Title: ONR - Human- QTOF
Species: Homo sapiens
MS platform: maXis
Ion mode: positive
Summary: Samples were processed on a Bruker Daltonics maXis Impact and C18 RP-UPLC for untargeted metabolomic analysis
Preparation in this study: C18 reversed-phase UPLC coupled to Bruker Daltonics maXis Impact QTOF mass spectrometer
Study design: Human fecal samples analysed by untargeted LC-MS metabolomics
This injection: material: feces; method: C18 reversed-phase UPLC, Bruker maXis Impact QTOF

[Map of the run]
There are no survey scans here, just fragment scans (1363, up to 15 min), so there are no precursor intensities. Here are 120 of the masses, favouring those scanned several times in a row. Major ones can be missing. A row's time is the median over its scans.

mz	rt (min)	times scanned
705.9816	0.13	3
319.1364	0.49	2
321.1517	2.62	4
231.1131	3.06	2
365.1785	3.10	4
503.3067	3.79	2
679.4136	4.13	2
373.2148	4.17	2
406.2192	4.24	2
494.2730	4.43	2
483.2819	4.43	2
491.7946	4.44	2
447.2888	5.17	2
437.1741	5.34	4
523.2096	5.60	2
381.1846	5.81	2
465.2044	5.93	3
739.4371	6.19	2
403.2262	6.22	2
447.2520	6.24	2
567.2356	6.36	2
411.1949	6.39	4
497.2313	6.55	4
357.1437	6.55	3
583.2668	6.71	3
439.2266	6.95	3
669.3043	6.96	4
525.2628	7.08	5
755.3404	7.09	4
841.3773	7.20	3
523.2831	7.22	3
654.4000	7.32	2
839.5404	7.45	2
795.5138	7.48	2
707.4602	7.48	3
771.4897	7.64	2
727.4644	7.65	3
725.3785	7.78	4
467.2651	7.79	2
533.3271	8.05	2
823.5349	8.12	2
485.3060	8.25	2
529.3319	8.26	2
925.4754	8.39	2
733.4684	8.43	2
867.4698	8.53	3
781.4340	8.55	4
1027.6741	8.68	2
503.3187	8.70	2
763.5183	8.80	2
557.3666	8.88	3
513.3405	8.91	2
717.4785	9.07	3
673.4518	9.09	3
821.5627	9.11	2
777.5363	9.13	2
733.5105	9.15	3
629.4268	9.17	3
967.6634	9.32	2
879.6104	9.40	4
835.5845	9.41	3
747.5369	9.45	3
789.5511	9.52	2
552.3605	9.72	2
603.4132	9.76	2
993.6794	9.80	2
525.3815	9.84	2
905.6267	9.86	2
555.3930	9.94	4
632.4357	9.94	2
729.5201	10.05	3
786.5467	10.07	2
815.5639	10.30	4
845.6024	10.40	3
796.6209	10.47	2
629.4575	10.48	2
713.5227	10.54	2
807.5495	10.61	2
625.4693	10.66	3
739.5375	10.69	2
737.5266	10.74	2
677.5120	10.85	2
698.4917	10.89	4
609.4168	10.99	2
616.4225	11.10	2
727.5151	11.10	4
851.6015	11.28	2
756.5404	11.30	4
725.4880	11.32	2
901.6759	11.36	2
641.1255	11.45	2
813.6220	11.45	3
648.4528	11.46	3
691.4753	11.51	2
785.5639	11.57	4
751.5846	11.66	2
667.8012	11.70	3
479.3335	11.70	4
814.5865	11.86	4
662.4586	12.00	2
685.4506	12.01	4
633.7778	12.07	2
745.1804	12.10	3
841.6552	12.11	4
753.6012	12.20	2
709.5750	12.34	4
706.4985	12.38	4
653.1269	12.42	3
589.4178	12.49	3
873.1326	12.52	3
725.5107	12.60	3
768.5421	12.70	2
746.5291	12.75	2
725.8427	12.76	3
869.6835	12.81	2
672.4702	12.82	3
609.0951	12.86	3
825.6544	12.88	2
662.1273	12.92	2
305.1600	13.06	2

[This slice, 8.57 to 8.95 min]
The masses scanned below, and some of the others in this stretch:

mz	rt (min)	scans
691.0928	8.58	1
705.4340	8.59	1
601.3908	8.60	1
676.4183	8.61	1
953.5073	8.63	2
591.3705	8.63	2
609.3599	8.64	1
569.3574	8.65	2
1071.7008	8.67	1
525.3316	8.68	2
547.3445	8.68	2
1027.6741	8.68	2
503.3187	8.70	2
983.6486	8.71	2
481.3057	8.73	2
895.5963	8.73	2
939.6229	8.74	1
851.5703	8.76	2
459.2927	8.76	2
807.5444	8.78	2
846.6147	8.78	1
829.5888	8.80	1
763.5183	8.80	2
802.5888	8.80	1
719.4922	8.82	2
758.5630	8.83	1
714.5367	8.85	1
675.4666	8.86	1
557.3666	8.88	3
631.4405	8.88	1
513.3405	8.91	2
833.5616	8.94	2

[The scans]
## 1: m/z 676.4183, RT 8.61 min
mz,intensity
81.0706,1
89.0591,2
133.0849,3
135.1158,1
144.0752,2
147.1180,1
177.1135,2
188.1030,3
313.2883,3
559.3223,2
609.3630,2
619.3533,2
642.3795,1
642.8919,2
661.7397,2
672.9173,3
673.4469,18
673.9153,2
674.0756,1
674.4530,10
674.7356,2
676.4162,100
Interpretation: Low-mass fragments fit 147.1180 C11H15+, 89.0591 C4H9O2+, 81.0706 C6H9+.

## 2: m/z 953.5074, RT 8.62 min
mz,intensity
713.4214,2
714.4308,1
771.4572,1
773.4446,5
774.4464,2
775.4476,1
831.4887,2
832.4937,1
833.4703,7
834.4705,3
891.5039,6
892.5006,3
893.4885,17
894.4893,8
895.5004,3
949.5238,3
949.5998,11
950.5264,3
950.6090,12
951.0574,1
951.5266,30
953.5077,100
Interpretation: Mass differences fit C2H4O2 to 893.4885, C6H12O6 to 773.4446.

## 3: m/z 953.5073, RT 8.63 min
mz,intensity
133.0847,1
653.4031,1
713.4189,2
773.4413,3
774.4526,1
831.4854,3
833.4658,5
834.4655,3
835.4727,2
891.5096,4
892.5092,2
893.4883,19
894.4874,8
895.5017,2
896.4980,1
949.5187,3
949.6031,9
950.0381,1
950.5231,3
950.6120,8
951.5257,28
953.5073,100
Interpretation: Mass differences fit C2H4O2 to 893.4883, C6H12O6 to 773.4413.

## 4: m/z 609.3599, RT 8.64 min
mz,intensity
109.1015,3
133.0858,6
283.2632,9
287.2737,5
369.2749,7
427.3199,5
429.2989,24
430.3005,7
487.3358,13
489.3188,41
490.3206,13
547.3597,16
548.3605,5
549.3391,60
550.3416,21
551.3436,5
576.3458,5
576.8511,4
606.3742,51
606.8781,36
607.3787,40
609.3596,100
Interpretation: Mass differences fit C2H4O2 to 549.3391, C6H12O6 to 429.2989. Low-mass fragments fit 109.1015 C8H13+.

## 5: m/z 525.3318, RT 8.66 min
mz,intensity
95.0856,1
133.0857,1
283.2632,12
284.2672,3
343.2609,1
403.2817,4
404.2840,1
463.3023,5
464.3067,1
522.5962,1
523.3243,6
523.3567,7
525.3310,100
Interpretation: Best ion formula, uncertain: C27H51NaO6P+. This ion alone may not settle the call.

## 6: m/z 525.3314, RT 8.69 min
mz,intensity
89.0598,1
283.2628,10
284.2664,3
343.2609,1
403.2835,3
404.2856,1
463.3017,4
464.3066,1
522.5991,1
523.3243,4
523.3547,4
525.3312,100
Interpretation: Best ion formula, uncertain: C27H51NaO6P+. This ion alone may not settle the call.

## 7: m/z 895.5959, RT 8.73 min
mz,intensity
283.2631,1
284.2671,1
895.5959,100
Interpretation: Tentatively CCCCCCCCCCCCCCCC(=O)OCCOCCOCCOCCOCCOCCOCCOCCOCCOCCOCCOCCOCCOCCO or a related isomer (C44H88O16, [M+Na]+). This ion alone may not settle the call.

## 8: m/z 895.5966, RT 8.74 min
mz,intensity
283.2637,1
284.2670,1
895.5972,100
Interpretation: Tentatively CCCCCCCCCCCCCCCC(=O)OCCOCCOCCOCCOCCOCCOCCOCCOCCOCCOCCOCCOCCOCCO or a related isomer (C44H88O16, [M+Na]+). This ion alone may not settle the call.

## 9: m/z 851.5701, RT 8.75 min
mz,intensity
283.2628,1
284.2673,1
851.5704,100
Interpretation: Tentatively CCCCCCCCCCCCCCCC(=O)OCCOCCOCCOCCOCCOCCOCCOCCOCCOCCOCCOCCOCCO or a related isomer (C42H84O15, [M+Na]+). This ion alone may not settle the call.

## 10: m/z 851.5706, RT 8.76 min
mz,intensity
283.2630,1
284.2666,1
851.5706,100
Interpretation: Tentatively CCCCCCCCCCCCCCCC(=O)OCCOCCOCCOCCOCCOCCOCCOCCOCCOCCOCCOCCOCCO or a related isomer (C42H84O15, [M+Na]+). This ion alone may not settle the call.

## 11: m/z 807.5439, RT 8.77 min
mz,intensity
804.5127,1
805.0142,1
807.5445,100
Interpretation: Composition C40H80NaO14+; not identified further. This ion alone may not settle the call.

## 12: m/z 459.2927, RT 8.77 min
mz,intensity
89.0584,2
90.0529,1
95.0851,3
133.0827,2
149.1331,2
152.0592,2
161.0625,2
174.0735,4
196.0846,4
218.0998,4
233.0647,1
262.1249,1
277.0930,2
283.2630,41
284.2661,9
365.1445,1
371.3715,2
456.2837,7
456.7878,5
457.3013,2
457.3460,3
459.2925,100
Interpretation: Low-mass fragments fit 149.1331 C11H17+, 95.0851 C7H11+.

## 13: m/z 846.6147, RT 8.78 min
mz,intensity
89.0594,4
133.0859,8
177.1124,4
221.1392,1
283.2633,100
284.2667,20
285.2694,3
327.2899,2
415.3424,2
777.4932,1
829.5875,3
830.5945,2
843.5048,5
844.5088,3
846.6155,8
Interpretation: Comes out with scan 9, and the two masses fit one molecule, C42H84O15, as [M+Na]+ there and [M+NH4]+ here. [M+NH4]+ of C42H84O15; probably CCCCCCCCCCCCCCCC(=O)OCCOCCOCCOCCOCCOCCOCCOCCOCCOCCOCCOCCOCCO or a near isomer. Class: Fatty Acyls.

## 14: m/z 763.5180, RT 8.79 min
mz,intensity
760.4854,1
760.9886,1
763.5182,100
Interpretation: Composition C38H76NaO13+; not identified further. This ion alone may not settle the call.

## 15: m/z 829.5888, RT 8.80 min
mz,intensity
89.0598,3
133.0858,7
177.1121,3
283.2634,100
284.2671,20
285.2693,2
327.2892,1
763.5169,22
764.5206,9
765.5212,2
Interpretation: Comes out with scan 13, and together they fit one molecule, C42H84O15, as [M+NH4]+ there and [M+H]+ here. Fragments: 763.5169 C40H75O13+, 283.2634 C18H35O2+. Tentatively CCCCCCCCCCCCCCCC(=O)OCCOCCOCCOCCOCCOCCOCCOCCOCCOCCOCCOCCOCCO or a related isomer (C42H84O15, [M+H]+).

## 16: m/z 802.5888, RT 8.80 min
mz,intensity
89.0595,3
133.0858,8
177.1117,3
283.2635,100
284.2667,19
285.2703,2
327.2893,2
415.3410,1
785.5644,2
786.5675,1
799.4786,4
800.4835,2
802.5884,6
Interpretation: [M+NH4]+ of C40H80O14; probably CCCCCCCCCCCCCCCC(=O)OCCOCCOCCOCCOCCOCCOCCOCCOCCOCCOCCOCCO or a near isomer. Class: Fatty Acyls.

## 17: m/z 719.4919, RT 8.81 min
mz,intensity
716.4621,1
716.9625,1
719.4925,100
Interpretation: Composition C36H72NaO12+; not identified further. This ion alone may not settle the call.

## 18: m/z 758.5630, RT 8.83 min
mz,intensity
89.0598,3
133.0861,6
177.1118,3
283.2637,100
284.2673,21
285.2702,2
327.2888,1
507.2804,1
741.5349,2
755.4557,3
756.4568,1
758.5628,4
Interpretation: [M+NH4]+ of C38H76O13; probably CCCCCCCCCCCCCCCC(=O)OCCOCCOCCOCCOCCOCCOCCOCCOCCOCCOCCO or a near isomer. Class: Fatty Acyls.

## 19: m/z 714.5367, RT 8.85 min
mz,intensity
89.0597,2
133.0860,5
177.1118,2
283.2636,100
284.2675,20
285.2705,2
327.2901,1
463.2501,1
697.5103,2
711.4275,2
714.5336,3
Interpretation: [M+NH4]+ of C36H72O12; probably CCCCCCCCCCCCCCCC(=O)OCCOCCOCCOCCOCCOCCOCCOCCOCCOCCO or a near isomer. Class: Fatty Acyls.

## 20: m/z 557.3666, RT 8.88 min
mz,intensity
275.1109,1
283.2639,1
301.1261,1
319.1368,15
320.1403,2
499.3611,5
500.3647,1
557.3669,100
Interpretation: [M+Na]+ of C28H54O9; probably CCCCCCCCCCCCCCCC(=O)OCCOCCOCCOCCOCCOCC(=O)O or a near isomer. Class: Carboxylic acids and derivatives.

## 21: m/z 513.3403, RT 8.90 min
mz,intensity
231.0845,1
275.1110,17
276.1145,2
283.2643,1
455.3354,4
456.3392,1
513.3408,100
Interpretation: [M+Na]+ of C26H50O8; probably CCCCCCCCCCCCCCCC(=O)OCCOCCOCCOCCOCC(=O)O or a near isomer. Class: Carboxylic acids and derivatives.

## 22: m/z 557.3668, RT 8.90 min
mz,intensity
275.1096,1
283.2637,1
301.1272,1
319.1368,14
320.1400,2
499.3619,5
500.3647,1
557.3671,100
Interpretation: [M+Na]+ of C28H54O9; probably CCCCCCCCCCCCCCCC(=O)OCCOCCOCCOCCOCCOCC(=O)O or a near isomer. Class: Carboxylic acids and derivatives.

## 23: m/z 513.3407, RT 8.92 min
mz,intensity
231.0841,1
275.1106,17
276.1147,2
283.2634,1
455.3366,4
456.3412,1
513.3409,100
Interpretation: [M+Na]+ of C26H50O8; probably CCCCCCCCCCCCCCCC(=O)OCCOCCOCCOCCOCC(=O)O or a near isomer. Class: Carboxylic acids and derivatives.

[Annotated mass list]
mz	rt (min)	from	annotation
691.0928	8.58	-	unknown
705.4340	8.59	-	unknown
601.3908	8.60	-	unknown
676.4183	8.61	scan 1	unknown
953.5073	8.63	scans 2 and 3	unknown
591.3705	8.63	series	likely a PEG-type polymer or detergent, one of a series 44.026 Da apart in neutral mass
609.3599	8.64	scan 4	unknown
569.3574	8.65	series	likely a PEG-type polymer or detergent, one of a series 44.026 Da apart in neutral mass
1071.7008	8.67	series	likely a PEG-type polymer or detergent, one of a series 44.026 Da apart in neutral mass
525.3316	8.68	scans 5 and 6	tentatively C27H51NaO6P+, in a PEG-type series, so probably a contaminant
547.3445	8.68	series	likely a PEG-type polymer or detergent, one of a series 44.026 Da apart in neutral mass
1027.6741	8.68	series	likely a PEG-type polymer or detergent, one of a series 44.026 Da apart in neutral mass
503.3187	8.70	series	likely a PEG-type polymer or detergent, one of a series 44.026 Da apart in neutral mass
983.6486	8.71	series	likely a PEG-type polymer or detergent, one of a series 44.026 Da apart in neutral mass
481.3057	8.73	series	likely a PEG-type polymer or detergent, one of a series 44.026 Da apart in neutral mass
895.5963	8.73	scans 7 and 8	tentatively CCCCCCCCCCCCCCCC(=O)OCCOCCOCCOCCOCCOCCOCCOCCOCCOCCOCCOCCOCCOCCO or an isomer, C44H88O16 [M+Na]+, usually a lab contaminant
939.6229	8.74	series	likely a PEG-type polymer or detergent, one of a series 44.026 Da apart in neutral mass
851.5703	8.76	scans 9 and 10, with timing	probably [M+Na]+ of the molecule that gives 846.6147 (C42H84O15), usually a lab contaminant
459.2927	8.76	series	likely a PEG-type polymer or detergent, one of a series 44.026 Da apart in neutral mass
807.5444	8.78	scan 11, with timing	probably [M+Na]+ of the molecule that gives 802.5888 (C40H80O14), usually a lab contaminant
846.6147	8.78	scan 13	likely CCCCCCCCCCCCCCCC(=O)OCCOCCOCCOCCOCCOCCOCCOCCOCCOCCOCCOCCOCCO or an isomer, C42H84O15 [M+NH4]+, usually a lab contaminant
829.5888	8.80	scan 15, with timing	probably [M+H]+ of the molecule that gives 846.6147 (C42H84O15), usually a lab contaminant
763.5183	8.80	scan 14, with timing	probably [M+Na]+ of the molecule that gives 758.5630 (C38H76O13), usually a lab contaminant
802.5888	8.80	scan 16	likely CCCCCCCCCCCCCCCC(=O)OCCOCCOCCOCCOCCOCCOCCOCCOCCOCCOCCOCCO or an isomer, C40H80O14 [M+NH4]+, usually a lab contaminant
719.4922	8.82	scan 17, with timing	probably [M+Na]+ of the molecule that gives 714.5367 (C36H72O12), usually a lab contaminant
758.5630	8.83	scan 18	likely CCCCCCCCCCCCCCCC(=O)OCCOCCOCCOCCOCCOCCOCCOCCOCCOCCOCCO or an isomer, C38H76O13 [M+NH4]+, usually a lab contaminant
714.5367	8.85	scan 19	likely CCCCCCCCCCCCCCCC(=O)OCCOCCOCCOCCOCCOCCOCCOCCOCCOCCO or an isomer, C36H72O12 [M+NH4]+, usually a lab contaminant
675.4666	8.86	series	likely a PEG-type polymer or detergent, one of a series 44.026 Da apart in neutral mass
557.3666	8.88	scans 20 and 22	likely CCCCCCCCCCCCCCCC(=O)OCCOCCOCCOCCOCCOCC(=O)O or an isomer, C28H54O9 [M+Na]+, usually a lab contaminant
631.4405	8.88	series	likely a PEG-type polymer or detergent, one of a series 44.026 Da apart in neutral mass
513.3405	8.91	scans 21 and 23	likely CCCCCCCCCCCCCCCC(=O)OCCOCCOCCOCCOCC(=O)O or an isomer, C26H50O8 [M+Na]+, usually a lab contaminant
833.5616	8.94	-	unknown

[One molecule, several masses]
- At 8.78 min, 3 masses probably come from one molecule, likely CCCCCCCCCCCCCCCC(=O)OCCOCCOCCOCCOCCOCCOCCOCCOCCOCCOCCOCCOCCO or an isomer (C42H84O15), usually a lab contaminant: 846.6147 [M+NH4]+, 829.5888 [M+H]+ and 851.5703 [M+Na]+.
- At 8.80 min, 2 masses probably come from one molecule, likely CCCCCCCCCCCCCCCC(=O)OCCOCCOCCOCCOCCOCCOCCOCCOCCOCCOCCOCCO or an isomer (C40H80O14), usually a lab contaminant: 802.5888 [M+NH4]+ and 807.5444 [M+Na]+.
- At 8.83 min, 2 masses probably come from one molecule, likely CCCCCCCCCCCCCCCC(=O)OCCOCCOCCOCCOCCOCCOCCOCCOCCOCCOCCO or an isomer (C38H76O13), usually a lab contaminant: 758.5630 [M+NH4]+ and 763.5183 [M+Na]+.
- At 8.85 min, 2 masses probably come from one molecule, likely CCCCCCCCCCCCCCCC(=O)OCCOCCOCCOCCOCCOCCOCCOCCOCCOCCO or an isomer (C36H72O12), usually a lab contaminant: 714.5367 [M+NH4]+ and 719.4922 [M+Na]+.